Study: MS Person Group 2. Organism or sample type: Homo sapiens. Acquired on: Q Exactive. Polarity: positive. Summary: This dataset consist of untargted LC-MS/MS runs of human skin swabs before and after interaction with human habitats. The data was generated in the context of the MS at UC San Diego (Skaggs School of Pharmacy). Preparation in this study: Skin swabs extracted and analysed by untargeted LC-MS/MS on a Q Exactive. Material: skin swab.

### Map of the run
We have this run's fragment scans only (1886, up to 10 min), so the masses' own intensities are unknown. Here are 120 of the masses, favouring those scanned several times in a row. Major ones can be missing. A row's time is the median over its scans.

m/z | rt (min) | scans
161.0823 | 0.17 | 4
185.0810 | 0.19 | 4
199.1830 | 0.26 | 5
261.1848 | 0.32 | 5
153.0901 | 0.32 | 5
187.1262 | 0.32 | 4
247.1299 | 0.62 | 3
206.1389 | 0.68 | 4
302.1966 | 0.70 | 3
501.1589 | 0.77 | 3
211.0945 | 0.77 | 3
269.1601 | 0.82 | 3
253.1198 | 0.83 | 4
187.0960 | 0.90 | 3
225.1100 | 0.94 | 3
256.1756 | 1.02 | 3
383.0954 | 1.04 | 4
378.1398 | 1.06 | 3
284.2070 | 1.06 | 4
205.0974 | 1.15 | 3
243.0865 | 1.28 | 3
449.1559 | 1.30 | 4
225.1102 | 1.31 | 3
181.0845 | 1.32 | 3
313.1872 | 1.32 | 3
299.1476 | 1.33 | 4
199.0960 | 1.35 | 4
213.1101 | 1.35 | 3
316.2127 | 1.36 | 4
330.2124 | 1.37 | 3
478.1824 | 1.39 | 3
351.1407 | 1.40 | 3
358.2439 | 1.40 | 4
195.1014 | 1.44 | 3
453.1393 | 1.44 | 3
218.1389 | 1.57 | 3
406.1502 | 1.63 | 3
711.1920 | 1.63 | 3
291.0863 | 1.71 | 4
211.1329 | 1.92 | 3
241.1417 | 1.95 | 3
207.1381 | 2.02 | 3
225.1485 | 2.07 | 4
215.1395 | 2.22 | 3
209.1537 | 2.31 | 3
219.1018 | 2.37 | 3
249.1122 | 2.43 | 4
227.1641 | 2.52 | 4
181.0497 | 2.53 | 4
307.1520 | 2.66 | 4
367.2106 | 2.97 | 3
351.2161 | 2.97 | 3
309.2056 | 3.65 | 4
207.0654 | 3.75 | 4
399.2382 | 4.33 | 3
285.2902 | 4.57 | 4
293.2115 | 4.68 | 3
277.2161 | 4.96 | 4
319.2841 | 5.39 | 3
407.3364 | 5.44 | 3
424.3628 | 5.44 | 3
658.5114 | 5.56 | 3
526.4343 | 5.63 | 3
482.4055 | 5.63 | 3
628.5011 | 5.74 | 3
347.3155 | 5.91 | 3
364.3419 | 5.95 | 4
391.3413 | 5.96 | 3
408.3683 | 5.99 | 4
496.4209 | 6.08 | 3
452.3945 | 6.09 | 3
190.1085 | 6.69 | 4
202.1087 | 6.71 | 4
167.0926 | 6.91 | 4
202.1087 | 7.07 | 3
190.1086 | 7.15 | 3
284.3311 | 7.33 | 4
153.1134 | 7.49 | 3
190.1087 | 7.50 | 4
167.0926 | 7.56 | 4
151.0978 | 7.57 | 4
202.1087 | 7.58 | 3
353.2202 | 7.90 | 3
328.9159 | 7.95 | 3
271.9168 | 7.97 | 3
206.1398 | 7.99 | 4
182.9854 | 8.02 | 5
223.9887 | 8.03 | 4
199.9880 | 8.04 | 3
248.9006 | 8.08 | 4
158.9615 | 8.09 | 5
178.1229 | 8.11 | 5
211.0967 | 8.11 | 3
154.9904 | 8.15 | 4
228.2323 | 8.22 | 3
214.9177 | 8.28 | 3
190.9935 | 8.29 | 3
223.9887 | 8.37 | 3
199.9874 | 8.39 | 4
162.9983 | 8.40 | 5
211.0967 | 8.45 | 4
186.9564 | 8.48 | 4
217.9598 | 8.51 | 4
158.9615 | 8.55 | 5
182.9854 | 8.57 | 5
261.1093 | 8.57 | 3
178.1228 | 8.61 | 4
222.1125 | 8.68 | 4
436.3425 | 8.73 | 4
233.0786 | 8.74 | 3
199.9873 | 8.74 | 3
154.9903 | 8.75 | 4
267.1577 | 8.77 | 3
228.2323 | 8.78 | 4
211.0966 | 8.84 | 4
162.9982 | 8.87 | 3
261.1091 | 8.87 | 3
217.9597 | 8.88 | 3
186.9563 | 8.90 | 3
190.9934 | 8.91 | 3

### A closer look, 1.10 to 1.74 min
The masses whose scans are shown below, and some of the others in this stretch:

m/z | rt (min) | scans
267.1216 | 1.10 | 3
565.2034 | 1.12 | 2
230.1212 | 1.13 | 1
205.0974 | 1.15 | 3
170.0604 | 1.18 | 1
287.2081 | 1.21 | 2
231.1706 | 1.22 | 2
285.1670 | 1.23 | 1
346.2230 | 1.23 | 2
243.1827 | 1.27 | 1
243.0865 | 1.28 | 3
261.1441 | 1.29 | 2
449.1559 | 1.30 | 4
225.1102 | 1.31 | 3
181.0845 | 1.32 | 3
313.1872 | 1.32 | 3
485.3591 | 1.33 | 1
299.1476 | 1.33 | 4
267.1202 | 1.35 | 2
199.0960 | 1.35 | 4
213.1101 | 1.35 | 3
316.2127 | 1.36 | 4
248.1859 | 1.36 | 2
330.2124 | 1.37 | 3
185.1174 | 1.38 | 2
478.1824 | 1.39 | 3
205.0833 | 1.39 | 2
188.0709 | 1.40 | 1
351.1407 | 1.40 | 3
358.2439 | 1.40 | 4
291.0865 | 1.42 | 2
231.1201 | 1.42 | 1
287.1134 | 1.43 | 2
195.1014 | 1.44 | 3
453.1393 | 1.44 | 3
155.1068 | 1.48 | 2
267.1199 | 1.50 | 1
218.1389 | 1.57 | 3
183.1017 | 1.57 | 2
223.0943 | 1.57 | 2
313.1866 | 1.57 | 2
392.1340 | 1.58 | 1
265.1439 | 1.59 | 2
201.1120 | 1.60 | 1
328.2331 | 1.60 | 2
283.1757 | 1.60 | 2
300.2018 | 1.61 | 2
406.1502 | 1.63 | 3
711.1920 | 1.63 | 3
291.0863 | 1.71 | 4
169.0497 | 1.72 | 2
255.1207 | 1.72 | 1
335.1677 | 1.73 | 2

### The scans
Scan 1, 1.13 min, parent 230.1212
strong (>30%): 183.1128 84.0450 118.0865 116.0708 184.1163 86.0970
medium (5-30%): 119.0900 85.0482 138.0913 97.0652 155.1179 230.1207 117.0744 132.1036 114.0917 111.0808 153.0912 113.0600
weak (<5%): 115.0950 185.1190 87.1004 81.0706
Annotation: [M+H]+ of C10H16N2O4; a weak lead is Pyroglutamylvaline, CC(C)C(NC(=O)C1CCC(=O)N1)C(=O)O or something close to it. Estimated probability 0.57. Class: Carboxylic acids and derivatives. What was isolated is the M+1 isotope of that ion.

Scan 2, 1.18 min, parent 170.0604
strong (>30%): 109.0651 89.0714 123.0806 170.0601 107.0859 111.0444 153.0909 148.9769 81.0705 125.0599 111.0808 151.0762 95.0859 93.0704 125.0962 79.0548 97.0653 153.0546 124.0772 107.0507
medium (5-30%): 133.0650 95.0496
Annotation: Fragments with one fitting formula: 107.0859 C8H11+, 95.0859 C7H11+, 93.0704 C7H9+, 89.0714 C3H9N2O+.

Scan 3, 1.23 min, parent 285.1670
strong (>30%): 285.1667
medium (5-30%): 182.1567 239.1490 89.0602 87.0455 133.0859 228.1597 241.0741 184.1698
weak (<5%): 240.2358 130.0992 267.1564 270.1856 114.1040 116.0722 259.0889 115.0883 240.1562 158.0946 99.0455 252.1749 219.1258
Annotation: Losses from the precursor: H2O to 267.1564. Fragments with one fitting formula: 133.0859 C6H13O3+, 89.0602 C4H9O2+. Commonly read as 133.0859 (polyethylene glycol unit), 89.0602 (polyethylene glycol unit), though other structures fit.

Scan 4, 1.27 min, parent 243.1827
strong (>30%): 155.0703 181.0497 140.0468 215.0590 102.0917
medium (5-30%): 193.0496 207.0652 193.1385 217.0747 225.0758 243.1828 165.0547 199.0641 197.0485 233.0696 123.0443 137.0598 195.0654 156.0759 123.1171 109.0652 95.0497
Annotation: Fragments with one fitting formula: 123.1171 C9H15+, 102.0917 C5H12NO+.

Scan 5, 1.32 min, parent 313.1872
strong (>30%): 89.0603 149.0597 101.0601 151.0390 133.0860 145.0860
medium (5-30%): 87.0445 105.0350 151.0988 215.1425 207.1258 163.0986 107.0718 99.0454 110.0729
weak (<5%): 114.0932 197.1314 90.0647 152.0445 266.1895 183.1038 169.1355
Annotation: Likely formula C13H28O8 ([M+H]+, ion C13H29O8+). Estimated probability 0.97. Class: Glycerolipids.
Peak assignments: 87.0445 C4H7O2+ | 89.0603 C4H9O2+ | 101.0601 C5H9O2+ | 133.0860 C6H13O3+ (C7H16O5 lost) | 145.0860 C7H13O3+ | 149.0597 C9H9O2+ | 151.0390 C8H7O3+

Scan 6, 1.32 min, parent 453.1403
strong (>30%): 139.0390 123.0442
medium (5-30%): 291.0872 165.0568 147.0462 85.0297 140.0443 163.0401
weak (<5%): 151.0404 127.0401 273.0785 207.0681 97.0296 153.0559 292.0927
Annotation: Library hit: Catechin 3-O-glucose; C21H24O11; [M+H]+; OCC1OC(OC2Cc3c(O)cc(O)cc3OC2c2ccc(O)c(O)c2)C(O)C(O)C1O. Stereochemistry is not determined. Class: Phenylpropanoids and polyketides / Flavonoids.
Peak assignments: 123.0442 C7H7O2+ | 127.0401 C6H7O3+ | 139.0390 C7H7O3+ | 163.0401 C9H7O3+ | 291.0872 C15H15O6+ (C6H10O5 lost)

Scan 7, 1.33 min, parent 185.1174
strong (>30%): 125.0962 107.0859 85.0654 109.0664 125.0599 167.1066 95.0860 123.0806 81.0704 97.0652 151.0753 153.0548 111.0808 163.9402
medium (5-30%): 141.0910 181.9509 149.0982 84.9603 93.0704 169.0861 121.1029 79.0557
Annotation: Composition C10H17O3+; not identified further. Estimated probability 0.99.
Peak assignments: 81.0704 C6H9+ (C4H8O3 lost) | 85.0654 C5H9O+ (C5H8O2 lost) | 93.0704 C7H9+ (C3H8O3 lost) | 95.0860 C7H11+ (C3H6O3 lost) | 97.0652 C6H9O+ (C4H8O2 lost) | 107.0859 C8H11+ (C2H6O3 lost) | 111.0808 C7H11O+ (C3H6O2 lost) | 123.0806 C8H11O+ (C2H6O2 lost) | 125.0599 C7H9O2+ (C3H8O lost) | 125.0962 C8H13O+ (C2H4O2 lost) | 141.0910 C8H13O2+ (C2H4O lost) | 151.0753 C9H11O2+ | 167.1066 C10H15O2+ (H2O lost) | 169.0861 C9H13O3+ (CH4 lost)

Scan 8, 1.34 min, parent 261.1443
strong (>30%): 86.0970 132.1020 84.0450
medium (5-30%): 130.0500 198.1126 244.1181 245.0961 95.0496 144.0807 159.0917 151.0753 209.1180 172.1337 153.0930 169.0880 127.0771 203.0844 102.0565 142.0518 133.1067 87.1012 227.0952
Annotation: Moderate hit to gamma-Glutamylleucine, CC(C)CC(N=C(O)CCC(N)C(=O)O)C(=O)O; C11H20N2O5 as [M+H]+. The formula is firmer than the structure.
Peak assignments: 84.0450 C4H6NO+ (C7H15NO4 lost) | 86.0970 C5H12N+ (C6H9NO5 lost) | 130.0500 C5H8NO3+ (C6H13NO2 lost) | 132.1020 C6H14NO2+ (C5H7NO3 lost) | 198.1126 C10H16NO3+ (CH5NO2 lost) | 244.1181 C11H18NO5+ (NH3 lost)

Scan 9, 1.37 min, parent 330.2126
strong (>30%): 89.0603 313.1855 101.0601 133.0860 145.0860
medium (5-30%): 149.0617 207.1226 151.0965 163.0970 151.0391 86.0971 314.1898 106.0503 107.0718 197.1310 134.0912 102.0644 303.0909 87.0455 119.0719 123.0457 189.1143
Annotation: Appears at about the same time as scan 5, and the two masses fit one molecule, C13H28O8, as [M+H]+ there and [M+NH4]+ here. So this ion is probably C13H32NO8+.
Candidates for C13H28O8 [M+NH4]+, with the chance of each: OCCOCCOCCOCC(O)COCCOCCO (in silico), p=0.07 | OCCOCCOCCOCCOCC(O)COCCO (in silico), p=0.04 | pentaerythritol ethoxylate (3/4 EO/OH), OCCOCC(COCCO)(COCCO)COCCO, p=0.03 | something else, p=0.86
Peak assignments: 89.0603 C4H9O2+ | 101.0601 C5H9O2+ | 133.0860 C6H13O3+ | 145.0860 C7H13O3+ | 151.0391 C8H7O3+ | 151.0965 C6H15O4+ (C7H17NO4 lost) | 163.0970 C7H15O4+ | 313.1855 C13H29O8+ (NH3 lost)

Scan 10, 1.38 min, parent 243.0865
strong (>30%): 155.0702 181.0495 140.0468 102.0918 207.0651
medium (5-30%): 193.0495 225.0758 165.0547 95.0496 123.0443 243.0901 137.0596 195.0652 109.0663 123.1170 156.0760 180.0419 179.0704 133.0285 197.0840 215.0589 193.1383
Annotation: Likely formula C11H14O6 ([M+H]+, ion C11H15O6+). Estimated probability 0.97. Class: Organooxygen compounds.
Candidates for C11H14O6 [M+H]+, with the chance of each: 2,3-dihydroxy-1-(4-hydroxy-3,5-dimethoxyphenyl)propan-1-one, COc1cc(C(=O)C(O)CO)cc(OC)c1O, p=0.48 | methyl 2-hydroxy-2-(4-hydroxy-3,5-dimethoxyphenyl)acetate, COC(=O)C(O)c1cc(OC)c(O)c(OC)c1, p=0.04 | something else, p=0.48
Peak assignments: 95.0496 C6H7O+ (C5H8O5 lost) | 123.0443 C7H7O2+ (C4H8O4 lost) | 133.0285 C8H5O2+ | 137.0596 C8H9O2+ (C3H6O4 lost) | 140.0468 C7H8O3+• | 155.0702 C8H11O3+ (C3H4O3 lost) | 165.0547 C9H9O3+ (C2H6O3 lost) | 179.0704 C10H11O3+ (CH2O2 + H2O lost) | 180.0419 C9H8O4+• | 181.0495 C9H9O4+ (C2H6O2 lost) | 193.0495 C10H9O4+ | 195.0652 C10H11O4+ (CH4O2 lost) | 207.0651 C11H11O4+ (2 H2O lost) | 225.0758 C11H13O5+ (H2O lost)

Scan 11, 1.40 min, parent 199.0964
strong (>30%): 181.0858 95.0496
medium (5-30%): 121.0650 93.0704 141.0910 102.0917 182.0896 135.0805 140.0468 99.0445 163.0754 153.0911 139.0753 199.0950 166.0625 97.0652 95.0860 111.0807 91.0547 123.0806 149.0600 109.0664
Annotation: Composition C10H15O4+; not identified further. Estimated probability 1.00.
Peak assignments: 91.0547 C7H7+ (C3H8O4 lost) | 93.0704 C7H9+ (C3H6O4 lost) | 95.0496 C6H7O+ (C4H8O3 lost) | 95.0860 C7H11+ (C3H4O4 lost) | 97.0652 C6H9O+ (C4H6O3 lost) | 99.0445 C5H7O2+ (C5H8O2 lost) | 111.0807 C7H11O+ (C3H4O3 lost) | 121.0650 C8H9O+ (C2H6O3 lost) | 123.0806 C8H11O+ (C2H4O3 lost) | 135.0805 C9H11O+ (CH2O2 + H2O lost) | 139.0753 C8H11O2+ (C2H4O2 lost) | 140.0468 C7H8O3+• | 141.0910 C8H13O2+ (C2H2O2 lost) | 149.0600 C9H9O2+ | 153.0911 C9H13O2+ (CH2O2 lost) | 163.0754 C10H11O2+ (2 H2O lost) | 181.0858 C10H13O3+ (H2O lost) | 199.0950 C10H15O4+ (precursor)

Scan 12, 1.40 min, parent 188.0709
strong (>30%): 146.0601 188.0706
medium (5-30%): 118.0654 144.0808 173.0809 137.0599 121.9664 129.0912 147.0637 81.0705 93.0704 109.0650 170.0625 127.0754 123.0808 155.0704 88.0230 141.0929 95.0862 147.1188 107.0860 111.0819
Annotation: Composition C11H10NO2+; not identified further. Estimated probability 1.00.
Peak assignments: 118.0654 C8H8N+ (C3H2O2 lost) | 144.0808 C10H10N+ (CO2 lost) | 146.0601 C9H8NO+ (C2H2O lost) | 188.0706 C11H10NO2+ (precursor)

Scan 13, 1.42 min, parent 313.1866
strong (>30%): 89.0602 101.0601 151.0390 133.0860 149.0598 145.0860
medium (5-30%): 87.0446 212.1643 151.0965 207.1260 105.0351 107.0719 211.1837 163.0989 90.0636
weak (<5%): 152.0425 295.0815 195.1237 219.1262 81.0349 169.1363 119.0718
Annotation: Likely formula C13H28O8 ([M+H]+, ion C13H29O8+). Estimated probability 0.98. Class: Glycerolipids.
Peak assignments: 87.0446 C4H7O2+ | 89.0602 C4H9O2+ | 101.0601 C5H9O2+ | 133.0860 C6H13O3+ (C7H16O5 lost) | 145.0860 C7H13O3+ | 149.0598 C9H9O2+ | 151.0390 C8H7O3+ | 151.0965 C6H15O4+ (C7H14O4 lost) | 195.1237 C8H19O5+ (C5H10O3 lost)

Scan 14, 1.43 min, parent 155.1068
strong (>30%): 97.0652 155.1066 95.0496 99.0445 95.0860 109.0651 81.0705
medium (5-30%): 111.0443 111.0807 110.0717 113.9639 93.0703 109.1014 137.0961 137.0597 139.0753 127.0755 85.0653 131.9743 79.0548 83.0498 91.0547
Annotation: Composition C9H15O2+; not identified further. Estimated probability 1.00.
Peak assignments: 79.0548 C6H7+ (C3H8O2 lost) | 81.0705 C6H9+ (C3H6O2 lost) | 83.0498 C5H7O+ (C4H8O lost) | 85.0653 C5H9O+ (C4H6O lost) | 91.0547 C7H7+ | 93.0703 C7H9+ (C2H6O2 lost) | 95.0496 C6H7O+ (C3H8O lost) | 95.0860 C7H11+ (C2H4O2 lost) | 97.0652 C6H9O+ (C3H6O lost) | 99.0445 C5H7O2+ (C4H8 lost) | 109.0651 C7H9O+ (C2H6O lost) | 109.1014 C8H13+ (CH2O2 lost) | 111.0443 C6H7O2+ (C3H8 lost) | 111.0807 C7H11O+ (C2H4O lost) | 127.0755 C7H11O2+ (C2H4 lost) | 137.0961 C9H13O+ (H2O lost) | 139.0753 C8H11O2+ (CH4 lost) | 155.1066 C9H15O2+ (precursor)

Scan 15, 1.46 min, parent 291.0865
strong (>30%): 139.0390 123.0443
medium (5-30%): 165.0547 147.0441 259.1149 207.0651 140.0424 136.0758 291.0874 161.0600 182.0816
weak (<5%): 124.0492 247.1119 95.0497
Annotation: Level 2: epicatechin | C15H14O6 | [M+H]+ | Oc1cc(O)c2c(c1)OC(c1ccc(O)c(O)c1)C(O)C2 The isomer 3`,4,4`,5,7-Pentahydroxyflavan (Oc1cc(O)c2c(c1)OC(c1ccc(O)c(O)c1)CC2O) fits about as well.
Peak assignments: 95.0497 C6H7O+ (C9H8O5 lost) | 123.0443 C7H7O2+ (C8H8O4 lost) | 139.0390 C7H7O3+ (C8H8O3 lost) | 147.0441 C9H7O2+ (C6H8O4 lost) | 161.0600 C10H9O2+ (C5H6O4 lost) | 165.0547 C9H9O3+ (C6H6O3 lost) | 207.0651 C11H11O4+ (C4H4O2 lost) | 291.0874 C15H15O6+ (precursor)

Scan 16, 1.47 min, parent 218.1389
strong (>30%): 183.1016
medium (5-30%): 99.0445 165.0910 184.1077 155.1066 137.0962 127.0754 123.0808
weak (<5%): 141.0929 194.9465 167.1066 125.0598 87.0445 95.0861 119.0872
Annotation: Likely formula C10H16O4 ([M+NH4]+, ion C10H20NO4+). Estimated probability 0.99.
Candidates for C10H16O4 [M+NH4]+, with the chance of each: 6,9-dioxo-decanoic acid, CC(=O)CCC(=O)CCCCC(=O)O, p=0.18 | something else, p=0.82
Peak assignments: 99.0445 C5H7O2+ (C5H13NO2 lost) | 123.0808 C8H11O+ | 127.0754 C7H11O2+ (C3H9NO2 lost) | 137.0962 C9H13O+ | 155.1066 C9H15O2+ (CH5NO2 lost) | 165.0910 C10H13O2+ (2 H2O + NH3 lost) | 183.1016 C10H15O3+ (H2O + NH3 lost)

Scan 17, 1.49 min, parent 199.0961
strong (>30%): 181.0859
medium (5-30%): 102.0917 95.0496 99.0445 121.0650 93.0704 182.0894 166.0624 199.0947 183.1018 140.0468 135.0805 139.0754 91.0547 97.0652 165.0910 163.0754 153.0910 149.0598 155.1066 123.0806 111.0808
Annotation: Composition C10H15O4+; not identified further. Estimated probability 0.96.
Peak assignments: 91.0547 C7H7+ (C3H8O4 lost) | 93.0704 C7H9+ (C3H6O4 lost) | 95.0496 C6H7O+ (C4H8O3 lost) | 97.0652 C6H9O+ (C4H6O3 lost) | 99.0445 C5H7O2+ (C5H8O2 lost) | 111.0808 C7H11O+ (C3H4O3 lost) | 121.0650 C8H9O+ (C2H6O3 lost) | 123.0806 C8H11O+ (C2H4O3 lost) | 135.0805 C9H11O+ (CH2O2 + H2O lost) | 139.0754 C8H11O2+ (C2H4O2 lost) | 149.0598 C9H9O2+ | 153.0910 C9H13O2+ (CH2O2 lost) | 155.1066 C9H15O2+ (CO2 lost) | 163.0754 C10H11O2+ (2 H2O lost) | 166.0624 C9H10O3+• | 181.0859 C10H13O3+ (H2O lost) | 199.0947 C10H15O4+ (precursor)

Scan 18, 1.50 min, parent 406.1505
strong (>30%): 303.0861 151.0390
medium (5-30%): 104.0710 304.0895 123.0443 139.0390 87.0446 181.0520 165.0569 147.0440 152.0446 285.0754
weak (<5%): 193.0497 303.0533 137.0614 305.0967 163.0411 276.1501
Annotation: Likely formula C20H23NO8 ([M+H]+, ion C20H24NO8+). Estimated probability 0.95. Class: Flavonoids.
Candidates for C20H23NO8 [M+H]+, with the chance of each: O=C(O)CCCNCc1c(O)cc(O)c2c1OC(c1ccc(O)c(O)c1)C(O)C2 (in silico), p=0.20 | something else, p=0.80
Peak assignments: 87.0446 C4H7O2+ | 104.0710 C4H10NO2+ | 123.0443 C7H7O2+ | 139.0390 C7H7O3+ | 147.0440 C9H7O2+ | 151.0390 C8H7O3+ | 193.0497 C10H9O4+ | 285.0754 C16H13O5+ (C4H11NO3 lost) | 303.0861 C16H15O6+ (C4H9NO2 lost)

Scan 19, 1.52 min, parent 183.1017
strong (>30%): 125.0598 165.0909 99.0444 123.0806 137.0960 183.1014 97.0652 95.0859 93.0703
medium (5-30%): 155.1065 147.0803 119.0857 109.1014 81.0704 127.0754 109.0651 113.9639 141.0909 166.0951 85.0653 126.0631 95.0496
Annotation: Comes out with scan 16, and the two masses fit one molecule, C10H16O4, as [M+NH4]+ there and [M+H-H2O]+ here. The ion is then C10H15O3+.
Peak assignments: 81.0704 C6H9+ (C4H6O3 lost) | 85.0653 C5H9O+ (C5H6O2 lost) | 93.0703 C7H9+ (C3H6O3 lost) | 95.0496 C6H7O+ (C4H8O2 lost) | 95.0859 C7H11+ (C3H4O3 lost) | 97.0652 C6H9O+ (C4H6O2 lost) | 99.0444 C5H7O2+ (C5H8O lost) | 109.0651 C7H9O+ (C3H6O2 lost) | 109.1014 C8H13+ (C2H2O3 lost) | 119.0857 C9H11+ (CH2O2 + H2O lost) | 123.0806 C8H11O+ (C2H4O2 lost) | 125.0598 C7H9O2+ (C3H6O lost) | 127.0754 C7H11O2+ (C3H4O lost) | 137.0960 C9H13O+ (CH2O2 lost) | 141.0909 C8H13O2+ (C2H2O lost) | 147.0803 C10H11O+ (2 H2O lost) | 155.1065 C9H15O2+ (CO lost) | 165.0909 C10H13O2+ (H2O lost) | 183.1014 C10H15O3+ (precursor)

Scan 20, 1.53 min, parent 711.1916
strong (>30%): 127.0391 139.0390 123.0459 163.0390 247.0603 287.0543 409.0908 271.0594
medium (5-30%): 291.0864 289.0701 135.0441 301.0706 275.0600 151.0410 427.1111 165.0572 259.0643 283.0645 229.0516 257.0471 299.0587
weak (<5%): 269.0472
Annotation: Likely formula C35H34O16 ([M+H]+, ion C35H35O16+). Estimated probability 0.97. Class: Flavonoids.
Candidates for C35H34O16 [M+H]+, with the chance of each: Oc1cc(O)c2c(c1)OC(c1ccc(O)c(O)c1)C(OC1OCC(O)C(O)C1O)C2c1c(O)cc(O)c2c1OC(c1ccc(O)c(O)c1)C(O)C2 (in silico), p=0.16 | Oc1cc(O)c2c(c1)OC(c1ccc(O)c(O)c1)C(O)C2c1c(OC2OCC(O)C(O)C2O)cc(O)c2c1OC(c1ccc(O)c(O)c1)C(O)C2, p=0.06 | something else, p=0.78
Peak assignments: 127.0391 C6H7O3+ | 135.0441 C8H7O2+ | 139.0390 C7H7O3+ | 163.0390 C9H7O3+ | 247.0603 C13H11O5+ | 271.0594 C15H11O5+ | 287.0543 C15H11O6+ | 289.0701 C15H13O6+ | 291.0864 C15H15O6+ | 301.0706 C16H13O6+ | 409.0908 C22H17O8+

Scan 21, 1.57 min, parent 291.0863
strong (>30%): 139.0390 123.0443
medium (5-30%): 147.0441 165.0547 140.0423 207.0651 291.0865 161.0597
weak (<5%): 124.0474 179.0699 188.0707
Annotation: [M+H]+, C15H14O6, Oc1cc(O)c2c(c1)OC(c1ccc(O)c(O)c1)C(O)C2, epicatechin [level 2] The isomer 3`,4,4`,5,7-Pentahydroxyflavan (Oc1cc(O)c2c(c1)OC(c1ccc(O)c(O)c1)CC2O) fits about as well.
Peak assignments: 123.0443 C7H7O2+ (C8H8O4 lost) | 139.0390 C7H7O3+ (C8H8O3 lost) | 147.0441 C9H7O2+ (C6H8O4 lost) | 161.0597 C10H9O2+ (C5H6O4 lost) | 165.0547 C9H9O3+ (C6H6O3 lost) | 179.0699 C10H11O3+ (C5H4O3 lost) | 207.0651 C11H11O4+ (C4H4O2 lost) | 291.0865 C15H15O6+ (precursor)

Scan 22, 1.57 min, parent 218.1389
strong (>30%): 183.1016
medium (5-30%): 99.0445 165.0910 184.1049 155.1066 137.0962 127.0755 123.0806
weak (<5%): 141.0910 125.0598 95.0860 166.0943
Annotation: Likely formula C10H16O4 ([M+NH4]+, ion C10H20NO4+). Estimated probability 0.99.
Candidates for C10H16O4 [M+NH4]+, with the chance of each: 6,9-dioxo-decanoic acid, CC(=O)CCC(=O)CCCCC(=O)O, p=0.18 | something else, p=0.82
Peak assignments: 99.0445 C5H7O2+ (C5H13NO2 lost) | 123.0806 C8H11O+ | 127.0755 C7H11O2+ (C3H9NO2 lost) | 137.0962 C9H13O+ | 141.0910 C8H13O2+ (C2H7NO2 lost) | 155.1066 C9H15O2+ (CH5NO2 lost) | 165.0910 C10H13O2+ (2 H2O + NH3 lost) | 183.1016 C10H15O3+ (H2O + NH3 lost)

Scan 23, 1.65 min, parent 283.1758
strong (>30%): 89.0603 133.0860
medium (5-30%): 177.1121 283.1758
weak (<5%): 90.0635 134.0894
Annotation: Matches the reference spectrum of Hexaethylene glycol. Formula C12H26O7, ion [M+H]+, structure OCCOCCOCCOCCOCCOCCO. Belongs to Organic oxygen compounds / Organooxygen compounds.
Peak assignments: 89.0603 C4H9O2+ (C8H18O5 lost) | 133.0860 C6H13O3+ (C6H14O4 lost) | 177.1121 C8H17O4+ (C4H10O3 lost) | 283.1758 C12H27O7+ (precursor)

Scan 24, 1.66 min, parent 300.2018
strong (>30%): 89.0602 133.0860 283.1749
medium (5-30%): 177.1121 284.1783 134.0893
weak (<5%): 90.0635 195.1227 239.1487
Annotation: Comes out with scan 23, and together they fit one molecule, C12H26O7, as [M+H]+ there and [M+NH4]+ here. [M+NH4]+ of C12H26O7: Hexaethylene glycol, OCCOCCOCCOCCOCCOCCO. Estimated probability 0.94. Class: Organooxygen compounds.
Candidates for C12H26O7 [M+NH4]+, with the chance of each: Hexaethylene glycol, OCCOCCOCCOCCOCCOCCO, p=0.94 | something else, p=0.06
Peak assignments: 89.0602 C4H9O2+ | 133.0860 C6H13O3+ | 283.1749 C12H27O7+ (NH3 lost)

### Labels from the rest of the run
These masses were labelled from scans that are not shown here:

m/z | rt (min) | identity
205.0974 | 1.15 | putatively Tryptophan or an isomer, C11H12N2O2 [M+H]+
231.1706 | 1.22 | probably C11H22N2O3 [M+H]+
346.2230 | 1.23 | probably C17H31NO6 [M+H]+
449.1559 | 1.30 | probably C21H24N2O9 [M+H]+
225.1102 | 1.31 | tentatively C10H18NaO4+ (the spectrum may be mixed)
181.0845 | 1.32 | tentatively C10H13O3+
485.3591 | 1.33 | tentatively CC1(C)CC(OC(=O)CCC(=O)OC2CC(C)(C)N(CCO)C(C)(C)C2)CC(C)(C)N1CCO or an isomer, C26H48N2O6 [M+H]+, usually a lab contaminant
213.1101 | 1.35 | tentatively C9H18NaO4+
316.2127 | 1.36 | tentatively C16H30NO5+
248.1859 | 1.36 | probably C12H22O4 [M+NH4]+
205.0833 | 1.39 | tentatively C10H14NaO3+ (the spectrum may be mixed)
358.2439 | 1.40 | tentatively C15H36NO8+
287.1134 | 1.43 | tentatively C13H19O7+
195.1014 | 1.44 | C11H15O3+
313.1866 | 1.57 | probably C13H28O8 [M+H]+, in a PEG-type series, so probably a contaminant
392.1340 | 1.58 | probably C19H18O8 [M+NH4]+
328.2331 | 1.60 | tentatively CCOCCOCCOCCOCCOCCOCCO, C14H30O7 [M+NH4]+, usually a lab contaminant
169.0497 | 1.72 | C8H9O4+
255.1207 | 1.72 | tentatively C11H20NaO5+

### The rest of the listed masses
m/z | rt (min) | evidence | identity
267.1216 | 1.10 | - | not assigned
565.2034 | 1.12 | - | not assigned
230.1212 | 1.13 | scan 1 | perhaps an isotope peak of C10H17N2O4+
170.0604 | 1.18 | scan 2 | not assigned
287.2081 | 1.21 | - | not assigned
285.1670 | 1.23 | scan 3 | not assigned
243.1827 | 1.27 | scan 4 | not assigned
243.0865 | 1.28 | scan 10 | probably C11H14O6 [M+H]+
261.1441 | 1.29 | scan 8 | tentatively gamma-Glutamylleucine or an isomer, C11H20N2O5 [M+H]+
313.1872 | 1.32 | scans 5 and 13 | probably C13H28O8 [M+H]+
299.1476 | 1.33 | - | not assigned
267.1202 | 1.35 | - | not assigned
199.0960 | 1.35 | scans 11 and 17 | C10H15O4+
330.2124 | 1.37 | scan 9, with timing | probably [M+NH4]+ of the molecule that gives 313.1872 (C13H28O8)
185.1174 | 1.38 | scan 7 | C10H17O3+
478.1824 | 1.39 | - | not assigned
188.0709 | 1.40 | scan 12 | C11H10NO2+
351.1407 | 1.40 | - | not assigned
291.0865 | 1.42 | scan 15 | putatively epicatechin or an isomer, C15H14O6 [M+H]+
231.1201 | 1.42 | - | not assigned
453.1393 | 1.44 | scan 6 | putatively Catechin 3-O-glucose or an isomer, C21H24O11 [M+H]+
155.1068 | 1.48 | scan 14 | C9H15O2+
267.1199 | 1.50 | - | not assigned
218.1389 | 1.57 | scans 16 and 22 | probably C10H16O4 [M+NH4]+
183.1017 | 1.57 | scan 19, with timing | probably [M+H-H2O]+ of the molecule that gives 218.1389 (C10H16O4)
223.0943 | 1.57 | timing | probably [M+Na]+ of the molecule that gives 218.1389 (C10H16O4)
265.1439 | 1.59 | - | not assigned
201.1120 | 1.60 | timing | probably [M+H]+ of the molecule that gives 218.1389 (C10H16O4)
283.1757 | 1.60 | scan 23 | putatively Hexaethylene glycol, C12H26O7 [M+H]+, usually a lab contaminant
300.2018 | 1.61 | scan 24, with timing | probably [M+NH4]+ of the molecule that gives 283.1757 (putatively Hexaethylene glycol), usually a lab contaminant
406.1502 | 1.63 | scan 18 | probably C20H23NO8 [M+H]+
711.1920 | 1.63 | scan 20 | probably C35H34O16 [M+H]+
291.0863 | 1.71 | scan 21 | putatively epicatechin or an isomer, C15H14O6 [M+H]+
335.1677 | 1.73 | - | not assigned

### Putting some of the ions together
- At 1.32 min, 2 masses probably come from one molecule, C13H28O8: 313.1872 [M+H]+ and 330.2124 [M+NH4]+.
- At 1.57 min, 4 masses probably come from one molecule, C10H16O4: 218.1389 [M+NH4]+, 201.1120 [M+H]+, 223.0943 [M+Na]+ and 183.1017 [M+H-H2O]+.
- At 1.60 min, 2 masses probably come from one molecule, putatively Hexaethylene glycol (C12H26O7), usually a lab contaminant: 283.1757 [M+H]+ and 300.2018 [M+NH4]+.